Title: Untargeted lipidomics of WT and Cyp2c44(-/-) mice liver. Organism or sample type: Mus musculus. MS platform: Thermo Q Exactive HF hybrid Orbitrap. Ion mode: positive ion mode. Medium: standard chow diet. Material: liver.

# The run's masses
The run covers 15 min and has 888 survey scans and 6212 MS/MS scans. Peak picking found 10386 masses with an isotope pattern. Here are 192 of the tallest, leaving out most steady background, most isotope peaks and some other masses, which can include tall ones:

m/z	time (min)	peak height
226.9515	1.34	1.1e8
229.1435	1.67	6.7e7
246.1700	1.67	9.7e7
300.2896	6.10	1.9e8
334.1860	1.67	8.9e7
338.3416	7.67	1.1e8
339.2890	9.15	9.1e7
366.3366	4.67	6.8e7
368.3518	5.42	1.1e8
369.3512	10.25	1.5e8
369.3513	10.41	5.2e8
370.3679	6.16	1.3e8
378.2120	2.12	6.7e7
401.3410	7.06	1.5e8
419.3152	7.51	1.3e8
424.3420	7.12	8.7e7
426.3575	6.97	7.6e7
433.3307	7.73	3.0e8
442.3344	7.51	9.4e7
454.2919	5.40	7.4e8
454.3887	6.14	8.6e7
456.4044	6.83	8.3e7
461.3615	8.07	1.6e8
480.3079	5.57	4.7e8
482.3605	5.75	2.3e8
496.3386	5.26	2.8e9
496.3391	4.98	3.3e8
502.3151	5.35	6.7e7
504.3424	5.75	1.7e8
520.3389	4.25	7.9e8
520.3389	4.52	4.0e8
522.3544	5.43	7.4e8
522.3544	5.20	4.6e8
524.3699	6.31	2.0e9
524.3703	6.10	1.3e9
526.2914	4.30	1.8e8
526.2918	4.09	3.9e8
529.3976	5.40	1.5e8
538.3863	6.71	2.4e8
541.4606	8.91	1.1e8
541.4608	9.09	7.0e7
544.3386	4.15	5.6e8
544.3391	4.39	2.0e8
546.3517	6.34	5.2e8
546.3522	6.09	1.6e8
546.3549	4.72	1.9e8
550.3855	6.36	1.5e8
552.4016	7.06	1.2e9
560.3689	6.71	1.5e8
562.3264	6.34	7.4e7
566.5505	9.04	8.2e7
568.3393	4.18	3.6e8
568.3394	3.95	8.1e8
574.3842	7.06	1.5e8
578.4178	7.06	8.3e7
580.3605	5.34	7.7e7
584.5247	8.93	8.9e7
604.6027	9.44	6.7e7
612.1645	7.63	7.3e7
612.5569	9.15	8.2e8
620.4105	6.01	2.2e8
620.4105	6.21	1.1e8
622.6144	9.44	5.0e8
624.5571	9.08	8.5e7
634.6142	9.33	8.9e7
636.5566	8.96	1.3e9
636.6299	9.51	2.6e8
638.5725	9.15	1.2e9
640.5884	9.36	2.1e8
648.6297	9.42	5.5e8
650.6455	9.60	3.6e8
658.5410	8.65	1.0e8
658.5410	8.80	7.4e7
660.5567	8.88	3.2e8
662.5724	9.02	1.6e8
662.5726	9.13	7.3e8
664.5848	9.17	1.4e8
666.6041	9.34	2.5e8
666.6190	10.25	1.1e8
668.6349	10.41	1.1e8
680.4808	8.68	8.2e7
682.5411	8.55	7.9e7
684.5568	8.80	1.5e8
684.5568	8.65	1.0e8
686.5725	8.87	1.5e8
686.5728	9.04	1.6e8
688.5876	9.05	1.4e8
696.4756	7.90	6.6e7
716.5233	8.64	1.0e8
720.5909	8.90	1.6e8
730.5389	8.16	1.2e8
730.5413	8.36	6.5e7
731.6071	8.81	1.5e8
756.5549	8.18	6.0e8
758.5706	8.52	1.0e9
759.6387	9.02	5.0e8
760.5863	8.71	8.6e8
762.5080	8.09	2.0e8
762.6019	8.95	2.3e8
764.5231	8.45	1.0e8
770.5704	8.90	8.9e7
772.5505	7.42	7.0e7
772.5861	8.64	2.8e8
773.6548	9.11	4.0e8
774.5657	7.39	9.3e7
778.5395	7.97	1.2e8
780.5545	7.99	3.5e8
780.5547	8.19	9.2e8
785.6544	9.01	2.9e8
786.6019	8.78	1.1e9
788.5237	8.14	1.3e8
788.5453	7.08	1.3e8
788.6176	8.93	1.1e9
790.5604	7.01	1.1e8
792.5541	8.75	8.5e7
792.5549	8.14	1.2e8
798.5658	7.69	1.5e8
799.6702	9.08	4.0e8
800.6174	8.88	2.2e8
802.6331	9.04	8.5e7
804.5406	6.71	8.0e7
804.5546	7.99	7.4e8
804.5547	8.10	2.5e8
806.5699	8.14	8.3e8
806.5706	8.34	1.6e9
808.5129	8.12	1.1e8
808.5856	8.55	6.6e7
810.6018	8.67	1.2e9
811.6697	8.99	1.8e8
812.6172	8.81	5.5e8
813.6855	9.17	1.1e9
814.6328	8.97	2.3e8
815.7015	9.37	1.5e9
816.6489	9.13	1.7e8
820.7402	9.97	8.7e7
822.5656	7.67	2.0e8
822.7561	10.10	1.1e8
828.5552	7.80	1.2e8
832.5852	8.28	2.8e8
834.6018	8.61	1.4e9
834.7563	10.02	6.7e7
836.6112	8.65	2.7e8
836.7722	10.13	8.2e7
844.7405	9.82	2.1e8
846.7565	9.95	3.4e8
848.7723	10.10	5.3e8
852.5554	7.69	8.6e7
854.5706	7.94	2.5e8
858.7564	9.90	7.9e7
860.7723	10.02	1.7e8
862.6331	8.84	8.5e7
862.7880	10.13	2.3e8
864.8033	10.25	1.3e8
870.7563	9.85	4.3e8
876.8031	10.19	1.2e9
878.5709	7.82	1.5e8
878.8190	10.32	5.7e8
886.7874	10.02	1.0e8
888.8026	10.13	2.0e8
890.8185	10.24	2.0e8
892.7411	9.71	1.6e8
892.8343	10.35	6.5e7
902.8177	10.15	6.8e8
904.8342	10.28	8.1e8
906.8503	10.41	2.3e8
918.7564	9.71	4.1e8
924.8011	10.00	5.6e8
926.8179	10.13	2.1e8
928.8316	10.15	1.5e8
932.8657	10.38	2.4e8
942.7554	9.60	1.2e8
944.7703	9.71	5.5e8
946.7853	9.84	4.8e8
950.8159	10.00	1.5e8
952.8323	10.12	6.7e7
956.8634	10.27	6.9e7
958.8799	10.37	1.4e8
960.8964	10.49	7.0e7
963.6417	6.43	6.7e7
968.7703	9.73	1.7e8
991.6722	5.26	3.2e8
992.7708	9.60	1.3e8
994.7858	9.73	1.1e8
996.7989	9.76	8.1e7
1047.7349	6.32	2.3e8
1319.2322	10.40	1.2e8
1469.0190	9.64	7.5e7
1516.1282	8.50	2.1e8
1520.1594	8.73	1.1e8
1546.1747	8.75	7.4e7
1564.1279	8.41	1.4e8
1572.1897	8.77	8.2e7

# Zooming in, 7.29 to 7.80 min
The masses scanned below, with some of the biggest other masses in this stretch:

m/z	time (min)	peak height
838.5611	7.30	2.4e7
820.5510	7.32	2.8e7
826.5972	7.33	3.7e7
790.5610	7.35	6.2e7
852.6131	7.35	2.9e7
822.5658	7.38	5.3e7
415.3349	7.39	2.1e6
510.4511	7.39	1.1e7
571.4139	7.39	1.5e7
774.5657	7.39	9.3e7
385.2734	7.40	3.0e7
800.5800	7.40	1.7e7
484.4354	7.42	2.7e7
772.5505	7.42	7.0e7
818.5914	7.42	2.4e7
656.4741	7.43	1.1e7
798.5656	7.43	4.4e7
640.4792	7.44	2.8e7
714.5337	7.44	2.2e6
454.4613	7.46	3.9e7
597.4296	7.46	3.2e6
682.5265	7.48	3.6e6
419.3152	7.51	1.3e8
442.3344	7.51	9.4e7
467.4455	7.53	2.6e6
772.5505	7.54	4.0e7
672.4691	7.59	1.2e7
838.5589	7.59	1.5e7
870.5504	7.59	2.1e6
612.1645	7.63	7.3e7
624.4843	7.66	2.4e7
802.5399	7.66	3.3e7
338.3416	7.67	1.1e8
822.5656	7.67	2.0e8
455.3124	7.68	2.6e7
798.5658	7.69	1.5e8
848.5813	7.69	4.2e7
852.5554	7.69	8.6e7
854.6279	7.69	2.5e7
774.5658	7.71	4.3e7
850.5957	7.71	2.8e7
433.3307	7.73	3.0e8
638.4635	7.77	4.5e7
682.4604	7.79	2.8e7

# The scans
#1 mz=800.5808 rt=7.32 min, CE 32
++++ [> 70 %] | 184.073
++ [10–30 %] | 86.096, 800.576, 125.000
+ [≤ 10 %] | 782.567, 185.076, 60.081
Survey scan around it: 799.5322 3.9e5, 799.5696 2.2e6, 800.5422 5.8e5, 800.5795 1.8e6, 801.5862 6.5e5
Tentative composition C44H83NO9P+.
Peaks:
m/z 60.081 C3H10N+
m/z 86.096 C5H12N+
m/z 125.000 C2H6O4P+
m/z 184.073 C5H15NO4P+
m/z 782.567 C44H81NO8P+
m/z 800.576 C44H83NO9P+ precursor

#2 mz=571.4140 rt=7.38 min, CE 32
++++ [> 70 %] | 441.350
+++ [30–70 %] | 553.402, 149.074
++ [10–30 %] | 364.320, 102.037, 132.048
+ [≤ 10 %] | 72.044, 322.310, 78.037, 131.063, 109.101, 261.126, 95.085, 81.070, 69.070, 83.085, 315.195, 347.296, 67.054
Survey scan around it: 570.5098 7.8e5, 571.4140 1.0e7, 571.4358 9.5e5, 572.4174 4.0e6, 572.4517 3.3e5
Ion C31H59N2O5S+, likely [M+H]+ of C31H58N2O5S; structure open.
Candidates for C31H58N2O5S [M+H]+, with the chance of each:
CCCCCCCCC=CCCCCCCCCCC(=O)SCCNC(=O)CCNC(=O)C(O)C(C)(C)CO (in silico) 16%
not listed 84%
Peaks:
m/z 67.054 C5H7+
m/z 69.070 C5H9+
m/z 72.044 C3H6NO+
m/z 78.037 C2H8NS+
m/z 81.070 C6H9+
m/z 83.085 C6H11+
m/z 95.085 C7H11+
m/z 102.037 C4H8NS+
m/z 109.101 C8H13+
m/z 131.063 C5H11N2S+
m/z 132.048 C5H10NOS+
m/z 149.074 C5H13N2OS+
m/z 322.310 C21H40NO+
m/z 364.320 C23H42NO2+
m/z 553.402 C31H57N2O4S+

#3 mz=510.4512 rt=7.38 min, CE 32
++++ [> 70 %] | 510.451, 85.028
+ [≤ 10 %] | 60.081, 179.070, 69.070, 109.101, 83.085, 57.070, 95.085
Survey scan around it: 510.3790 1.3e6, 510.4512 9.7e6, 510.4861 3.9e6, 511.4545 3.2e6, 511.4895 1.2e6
Lipid: CAR 24:1 (C31H59NO4, [M+H]+).
Peaks:
m/z 57.070 C4H9+
m/z 60.081 C3H10N+
m/z 69.070 C5H9+
m/z 83.085 C6H11+
m/z 85.028 C4H5O2+
m/z 95.085 C7H11+
m/z 109.101 C8H13+
m/z 179.070 C10H11O3+
m/z 510.451 C31H60NO4+ precursor

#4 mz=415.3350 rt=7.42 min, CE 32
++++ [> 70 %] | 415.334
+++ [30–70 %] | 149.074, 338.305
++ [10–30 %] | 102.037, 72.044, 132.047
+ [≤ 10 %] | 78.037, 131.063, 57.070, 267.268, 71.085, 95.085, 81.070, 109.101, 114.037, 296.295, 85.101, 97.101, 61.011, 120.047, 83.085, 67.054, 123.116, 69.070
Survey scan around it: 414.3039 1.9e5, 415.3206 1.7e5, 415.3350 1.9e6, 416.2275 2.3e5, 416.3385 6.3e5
Tentative composition C23H47N2O2S+.
Candidates for C23H46N2O2S [M+H]+, with the chance of each:
CCCCCCCCCCCCCCCCCC(=O)NCCC(=O)NCCS (in silico) 13%
not listed 87%
Peaks:
m/z 57.070 C4H9+
m/z 61.011 C2H5S+
m/z 67.054 C5H7+
m/z 69.070 C5H9+
m/z 71.085 C5H11+
m/z 72.044 C3H6NO+
m/z 78.037 C2H8NS+
m/z 81.070 C6H9+
m/z 83.085 C6H11+
m/z 85.101 C6H13+
m/z 95.085 C7H11+
m/z 97.101 C7H13+
m/z 102.037 C4H8NS+
m/z 109.101 C8H13+
m/z 114.037 C5H8NS+
m/z 120.047 C4H10NOS+
m/z 131.063 C5H11N2S+
m/z 132.047 C5H10NOS+
m/z 149.074 C5H13N2OS+
m/z 267.268 C18H35O+
m/z 296.295 C19H38NO+
m/z 338.305 C21H40NO2+
m/z 415.334 C23H47N2O2S+ precursor

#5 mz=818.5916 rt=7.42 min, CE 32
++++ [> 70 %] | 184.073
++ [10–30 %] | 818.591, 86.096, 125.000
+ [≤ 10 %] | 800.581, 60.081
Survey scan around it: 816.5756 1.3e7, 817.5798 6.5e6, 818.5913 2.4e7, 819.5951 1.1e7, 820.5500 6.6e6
A weak lead: PC 36:2;O2, C44H84NO10P, [M+H]+.
Peaks:
m/z 60.081 C3H10N+
m/z 86.096 C5H12N+
m/z 125.000 C2H6O4P+
m/z 184.073 C5H15NO4P+
m/z 800.581 C44H83NO9P+
m/z 818.591 C44H85NO10P+ precursor

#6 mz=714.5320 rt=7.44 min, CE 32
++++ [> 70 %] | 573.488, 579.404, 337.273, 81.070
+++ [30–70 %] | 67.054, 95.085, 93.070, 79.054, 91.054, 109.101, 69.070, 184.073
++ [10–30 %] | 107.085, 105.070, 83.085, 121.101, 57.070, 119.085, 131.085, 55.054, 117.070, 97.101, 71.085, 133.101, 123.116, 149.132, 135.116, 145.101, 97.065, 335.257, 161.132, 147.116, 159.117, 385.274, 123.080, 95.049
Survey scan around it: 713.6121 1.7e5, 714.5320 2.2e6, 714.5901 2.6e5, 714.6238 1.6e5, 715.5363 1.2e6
Low-mass fragments fit 161.132 C12H17+, 159.117 C12H15+, 149.132 C11H17+, 147.116 C11H15+, 145.101 C11H13+, 135.116 C10H15+, 133.101 C10H13+, 131.085 C10H11+, 119.085 C9H11+, 117.070 C9H9+, 109.101 C8H13+, 107.085 C8H11+, 105.070 C8H9+, 97.101 C7H13+, 95.085 C7H11+, 93.070 C7H9+, 91.054 C7H7+, 83.085 C6H11+, 81.070 C6H9+, 79.054 C6H7+, 71.085 C5H11+, 69.070 C5H9+, 67.054 C5H7+, 57.070 C4H9+, 55.054 C4H7+.

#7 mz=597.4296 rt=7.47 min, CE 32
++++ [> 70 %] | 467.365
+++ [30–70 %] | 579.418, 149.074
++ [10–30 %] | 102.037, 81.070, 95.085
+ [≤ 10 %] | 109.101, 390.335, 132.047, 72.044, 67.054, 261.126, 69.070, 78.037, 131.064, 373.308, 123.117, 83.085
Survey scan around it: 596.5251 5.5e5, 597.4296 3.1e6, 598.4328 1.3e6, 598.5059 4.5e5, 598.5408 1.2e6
Neutral losses: H2O to 579.418. Low-mass fragments fit 109.101 C8H13+, 95.085 C7H11+, 81.070 C6H9+, 72.044 C3H6NO+, 69.070 C5H9+, 67.054 C5H7+. Candidate ion formulas, none certain: C33H61N2O5S+, score 0.35.

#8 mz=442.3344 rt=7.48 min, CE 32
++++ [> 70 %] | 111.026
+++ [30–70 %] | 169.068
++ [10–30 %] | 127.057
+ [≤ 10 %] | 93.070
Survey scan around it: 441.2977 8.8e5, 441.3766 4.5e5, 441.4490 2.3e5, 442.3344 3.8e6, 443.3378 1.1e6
Candidate ion formulas, none certain: C25H48NO3S+, score 0.73. If right, neutral C25H47NO3S, [M+H]+. Assuming C25H48NO3S+: assigned ions: 169.068 C9H13OS+, 127.057 C7H11S+, 111.026 C6H7S+, 93.070 C7H9+.

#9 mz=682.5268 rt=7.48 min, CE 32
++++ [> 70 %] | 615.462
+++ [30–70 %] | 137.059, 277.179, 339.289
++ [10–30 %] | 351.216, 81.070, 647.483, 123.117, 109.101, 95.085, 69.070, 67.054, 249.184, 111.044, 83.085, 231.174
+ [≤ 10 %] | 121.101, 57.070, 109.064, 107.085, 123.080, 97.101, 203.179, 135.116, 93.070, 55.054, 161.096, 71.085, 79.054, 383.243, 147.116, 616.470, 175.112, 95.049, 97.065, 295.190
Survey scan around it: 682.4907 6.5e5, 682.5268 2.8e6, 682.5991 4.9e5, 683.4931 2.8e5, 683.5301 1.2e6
Tentative composition C39H72NO8+. Another ion of the same compound would help confirm this.
Peaks:
m/z 55.054 C4H7+
m/z 57.070 C4H9+
m/z 67.054 C5H7+
m/z 69.070 C5H9+
m/z 71.085 C5H11+
m/z 79.054 C6H7+
m/z 81.070 C6H9+
m/z 83.085 C6H11+
m/z 93.070 C7H9+
m/z 95.049 C6H7O+
m/z 95.085 C7H11+
m/z 97.065 C6H9O+
m/z 97.101 C7H13+
m/z 107.085 C8H11+
m/z 109.064 C7H9O+
m/z 109.101 C8H13+
m/z 111.044 C6H7O2+
m/z 135.116 C10H15+
m/z 137.059 C8H9O2+
m/z 147.116 C11H15+
m/z 161.096 C11H13O+
m/z 175.112 C12H15O+
m/z 203.179 C15H23+
m/z 231.174 C16H23O+
m/z 249.184 C16H25O2+
m/z 277.179 C17H25O3+
m/z 295.190 C17H27O4+
m/z 339.289 C21H39O3+
m/z 351.216 C20H31O5+
m/z 383.243 C21H35O6+
m/z 615.462 C38H63O6+
m/z 647.483 C39H67O7+

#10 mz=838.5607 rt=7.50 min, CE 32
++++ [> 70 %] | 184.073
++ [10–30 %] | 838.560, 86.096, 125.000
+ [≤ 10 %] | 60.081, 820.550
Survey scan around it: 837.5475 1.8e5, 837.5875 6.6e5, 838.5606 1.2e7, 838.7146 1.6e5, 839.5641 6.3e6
Low-mass fragments fit 86.096 C5H12N+, 60.081 C3H10N+.

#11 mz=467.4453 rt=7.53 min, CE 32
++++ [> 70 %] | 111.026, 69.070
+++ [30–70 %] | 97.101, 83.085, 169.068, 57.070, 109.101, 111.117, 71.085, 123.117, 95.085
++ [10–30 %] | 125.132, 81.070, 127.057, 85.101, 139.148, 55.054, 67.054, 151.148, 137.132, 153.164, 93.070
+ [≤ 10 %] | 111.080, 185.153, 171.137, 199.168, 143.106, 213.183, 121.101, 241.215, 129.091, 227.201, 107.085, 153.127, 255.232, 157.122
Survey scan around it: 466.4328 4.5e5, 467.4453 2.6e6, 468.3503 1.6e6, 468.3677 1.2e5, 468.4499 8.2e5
Low-mass fragments fit 153.164 C11H21+, 151.148 C11H19+, 139.148 C10H19+, 137.132 C10H17+, 125.132 C9H17+, 111.117 C8H15+, 109.101 C8H13+, 107.085 C8H11+, 97.101 C7H13+, 95.085 C7H11+, 93.070 C7H9+, 85.101 C6H13+, 83.085 C6H11+, 81.070 C6H9+, 71.085 C5H11+, 69.070 C5H9+, 67.054 C5H7+, 57.070 C4H9+, 55.054 C4H7+.

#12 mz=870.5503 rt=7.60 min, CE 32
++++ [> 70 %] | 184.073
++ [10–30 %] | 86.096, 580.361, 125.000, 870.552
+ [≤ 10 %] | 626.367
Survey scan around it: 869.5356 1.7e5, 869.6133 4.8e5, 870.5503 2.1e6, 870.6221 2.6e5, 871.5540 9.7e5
Tentative composition C46H81NO12P+.
Candidates, with the chance of each:
CCCCCC(O)C=CC1C(=O)CC(O)C1CCCCCCC(=O)OC(COC(=O)CCCCCCCCc1oc(CCC)c(C)c1C)COP(=O)(O)OCC[N+](C)(C)C as [M+H]+ 15%
CCCCCC(O)C=CC1C(=O)CC(O)C1CCCCCCC(=O)OCC(COP(=O)(O)OCC[N+](C)(C)C)OC(=O)CCCCCCCCc1oc(CCC)c(C)c1C as [M+H]+ 8%
CCC=CCC(C=CC1C2CC(OO2)C1CC=CCCCC(=O)OC(COC(=O)CCCCCCCC=CCCCCCCCC)COP(=O)([O-])OCC[N+](C)(C)C)OO as [M+H]+ 3%
not listed 74%
Peaks:
m/z 86.096 C5H12N+
m/z 125.000 C2H6O4P+
m/z 184.073 C5H15NO4P+
m/z 580.361 C28H55NO9P+
m/z 626.367 C29H57NO11P+
m/z 870.552 C46H81NO12P+ precursor

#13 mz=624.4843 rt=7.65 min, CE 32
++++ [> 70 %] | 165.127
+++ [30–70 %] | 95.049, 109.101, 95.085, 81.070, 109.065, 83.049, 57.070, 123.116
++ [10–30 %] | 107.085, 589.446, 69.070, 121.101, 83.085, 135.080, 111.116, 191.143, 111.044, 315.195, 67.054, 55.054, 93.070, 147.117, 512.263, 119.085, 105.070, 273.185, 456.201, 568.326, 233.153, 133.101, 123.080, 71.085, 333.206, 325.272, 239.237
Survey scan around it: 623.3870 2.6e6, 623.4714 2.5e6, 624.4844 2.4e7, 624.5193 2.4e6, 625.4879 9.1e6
Tentative composition C36H66NO7+. Another ion of the same compound would help confirm this.
Peaks:
m/z 55.054 C4H7+
m/z 57.070 C4H9+
m/z 67.054 C5H7+
m/z 69.070 C5H9+
m/z 71.085 C5H11+
m/z 81.070 C6H9+
m/z 83.049 C5H7O+
m/z 83.085 C6H11+
m/z 93.070 C7H9+
m/z 95.049 C6H7O+
m/z 95.085 C7H11+
m/z 105.070 C8H9+
m/z 107.085 C8H11+
m/z 109.065 C7H9O+
m/z 109.101 C8H13+
m/z 111.044 C6H7O2+
m/z 111.116 C8H15+
m/z 119.085 C9H11+
m/z 133.101 C10H13+
m/z 135.080 C9H11O+
m/z 147.117 C11H15+
m/z 165.127 C11H17O+
m/z 191.143 C13H19O+
m/z 233.153 C15H21O2+
m/z 239.237 C16H31O+
m/z 273.185 C18H25O2+
m/z 315.195 C20H27O3+
m/z 325.272 C20H37O3+
m/z 333.206 C20H29O4+
m/z 589.446 C36H61O6+

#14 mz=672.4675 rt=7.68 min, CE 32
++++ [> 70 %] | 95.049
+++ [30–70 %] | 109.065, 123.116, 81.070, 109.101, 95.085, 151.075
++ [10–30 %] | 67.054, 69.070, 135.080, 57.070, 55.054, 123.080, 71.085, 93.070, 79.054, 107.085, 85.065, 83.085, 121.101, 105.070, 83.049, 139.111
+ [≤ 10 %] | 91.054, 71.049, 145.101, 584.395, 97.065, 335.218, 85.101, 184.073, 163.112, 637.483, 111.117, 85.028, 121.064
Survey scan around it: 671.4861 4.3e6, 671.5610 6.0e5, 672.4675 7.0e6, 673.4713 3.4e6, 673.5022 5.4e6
Tentative composition C36H66NO10+.
Peaks:
m/z 55.054 C4H7+
m/z 57.070 C4H9+
m/z 67.054 C5H7+
m/z 69.070 C5H9+
m/z 71.049 C4H7O+
m/z 71.085 C5H11+
m/z 79.054 C6H7+
m/z 81.070 C6H9+
m/z 83.049 C5H7O+
m/z 83.085 C6H11+
m/z 85.028 C4H5O2+
m/z 85.065 C5H9O+
m/z 85.101 C6H13+
m/z 91.054 C7H7+
m/z 93.070 C7H9+
m/z 95.049 C6H7O+
m/z 95.085 C7H11+
m/z 97.065 C6H9O+
m/z 105.070 C8H9+
m/z 107.085 C8H11+
m/z 109.065 C7H9O+
m/z 109.101 C8H13+
m/z 111.117 C8H15+
m/z 121.064 C8H9O+
m/z 135.080 C9H11O+
m/z 139.111 C9H15O+
m/z 145.101 C11H13+
m/z 151.075 C9H11O2+
m/z 163.112 C11H15O+
m/z 584.395 C35H54NO6+

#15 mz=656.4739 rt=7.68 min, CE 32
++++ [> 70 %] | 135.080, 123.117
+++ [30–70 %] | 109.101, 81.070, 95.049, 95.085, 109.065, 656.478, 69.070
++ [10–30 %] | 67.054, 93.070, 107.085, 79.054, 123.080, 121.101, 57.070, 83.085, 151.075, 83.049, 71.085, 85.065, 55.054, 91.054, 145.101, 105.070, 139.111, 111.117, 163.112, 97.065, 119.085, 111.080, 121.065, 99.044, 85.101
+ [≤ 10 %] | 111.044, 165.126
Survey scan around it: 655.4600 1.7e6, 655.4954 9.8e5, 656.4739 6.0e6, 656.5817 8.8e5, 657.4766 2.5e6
Ion C36H66NO9+, likely [M+NH4]+ of C36H62O9; structure open.
Peaks:
m/z 55.054 C4H7+
m/z 57.070 C4H9+
m/z 67.054 C5H7+
m/z 69.070 C5H9+
m/z 71.085 C5H11+
m/z 79.054 C6H7+
m/z 81.070 C6H9+
m/z 83.049 C5H7O+
m/z 83.085 C6H11+
m/z 85.065 C5H9O+
m/z 85.101 C6H13+
m/z 91.054 C7H7+
m/z 93.070 C7H9+
m/z 95.049 C6H7O+
m/z 95.085 C7H11+
m/z 97.065 C6H9O+
m/z 99.044 C5H7O2+
m/z 105.070 C8H9+
m/z 107.085 C8H11+
m/z 109.065 C7H9O+
m/z 109.101 C8H13+
m/z 111.044 C6H7O2+
m/z 111.080 C7H11O+
m/z 111.117 C8H15+
m/z 119.085 C9H11+
m/z 121.065 C8H9O+
m/z 135.080 C9H11O+
m/z 139.111 C9H15O+
m/z 145.101 C11H13+
m/z 151.075 C9H11O2+
m/z 163.112 C11H15O+
m/z 165.126 C11H17O+
m/z 656.478 C36H66NO9+ precursor

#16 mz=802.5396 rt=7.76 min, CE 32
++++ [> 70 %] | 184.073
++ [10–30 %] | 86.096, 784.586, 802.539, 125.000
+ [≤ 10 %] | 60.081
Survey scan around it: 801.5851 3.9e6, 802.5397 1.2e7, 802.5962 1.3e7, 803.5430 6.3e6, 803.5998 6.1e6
Ion C46H77NO8P+, likely [M+H]+ of C46H76NO8P; structure open. The spectrum may be mixed.
Peaks:
m/z 60.081 C3H10N+
m/z 86.096 C5H12N+
m/z 125.000 C2H6O4P+
m/z 184.073 C5H15NO4P+
m/z 802.539 C46H77NO8P+ precursor

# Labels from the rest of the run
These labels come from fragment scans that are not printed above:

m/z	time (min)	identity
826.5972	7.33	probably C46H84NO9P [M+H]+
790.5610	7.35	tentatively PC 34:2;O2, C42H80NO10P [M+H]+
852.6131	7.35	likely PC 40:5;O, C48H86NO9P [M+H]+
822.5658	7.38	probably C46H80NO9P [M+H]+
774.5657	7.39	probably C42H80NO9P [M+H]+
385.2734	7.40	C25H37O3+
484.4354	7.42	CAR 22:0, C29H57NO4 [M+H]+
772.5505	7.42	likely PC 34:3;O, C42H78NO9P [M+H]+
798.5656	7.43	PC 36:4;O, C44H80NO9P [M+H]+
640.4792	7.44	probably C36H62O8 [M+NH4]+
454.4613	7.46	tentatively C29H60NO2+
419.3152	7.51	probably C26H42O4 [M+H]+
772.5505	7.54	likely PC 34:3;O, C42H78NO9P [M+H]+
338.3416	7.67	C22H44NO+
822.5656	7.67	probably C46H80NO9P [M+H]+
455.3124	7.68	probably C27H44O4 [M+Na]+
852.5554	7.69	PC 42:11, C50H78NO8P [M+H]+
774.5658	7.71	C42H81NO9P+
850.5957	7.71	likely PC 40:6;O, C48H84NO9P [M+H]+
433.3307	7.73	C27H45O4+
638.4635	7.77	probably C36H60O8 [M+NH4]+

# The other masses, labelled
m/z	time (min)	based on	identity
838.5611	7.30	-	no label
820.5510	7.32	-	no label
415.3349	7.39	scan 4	tentatively C23H47N2O2S+
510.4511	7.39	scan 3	CAR 24:1, C31H59NO4 [M+H]+
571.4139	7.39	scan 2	probably C31H58N2O5S [M+H]+
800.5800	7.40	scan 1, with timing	probably [M+H-H2O]+ of the molecule that gives 818.5914 (tentatively PC 36:2;O2)
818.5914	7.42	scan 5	tentatively PC 36:2;O2, C44H84NO10P [M+H]+
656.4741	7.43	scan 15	probably C36H62O9 [M+NH4]+
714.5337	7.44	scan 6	no label
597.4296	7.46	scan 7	no label
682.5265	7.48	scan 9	tentatively C39H72NO8+
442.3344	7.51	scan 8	no label
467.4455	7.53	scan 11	no label
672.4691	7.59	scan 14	tentatively C36H66NO10+
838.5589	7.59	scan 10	no label
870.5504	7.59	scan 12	tentatively C46H81NO12P+
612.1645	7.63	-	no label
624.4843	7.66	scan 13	tentatively C36H66NO7+
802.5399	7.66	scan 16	probably C46H76NO8P [M+H]+ (the spectrum may be mixed)
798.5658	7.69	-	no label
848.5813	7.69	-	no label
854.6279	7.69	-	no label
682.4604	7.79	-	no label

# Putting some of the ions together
- At 7.42 min, 2 masses probably come from one molecule, tentatively PC 36:2;O2 (C44H84NO10P): 818.5914 [M+H]+ and 800.5800 [M+H-H2O]+.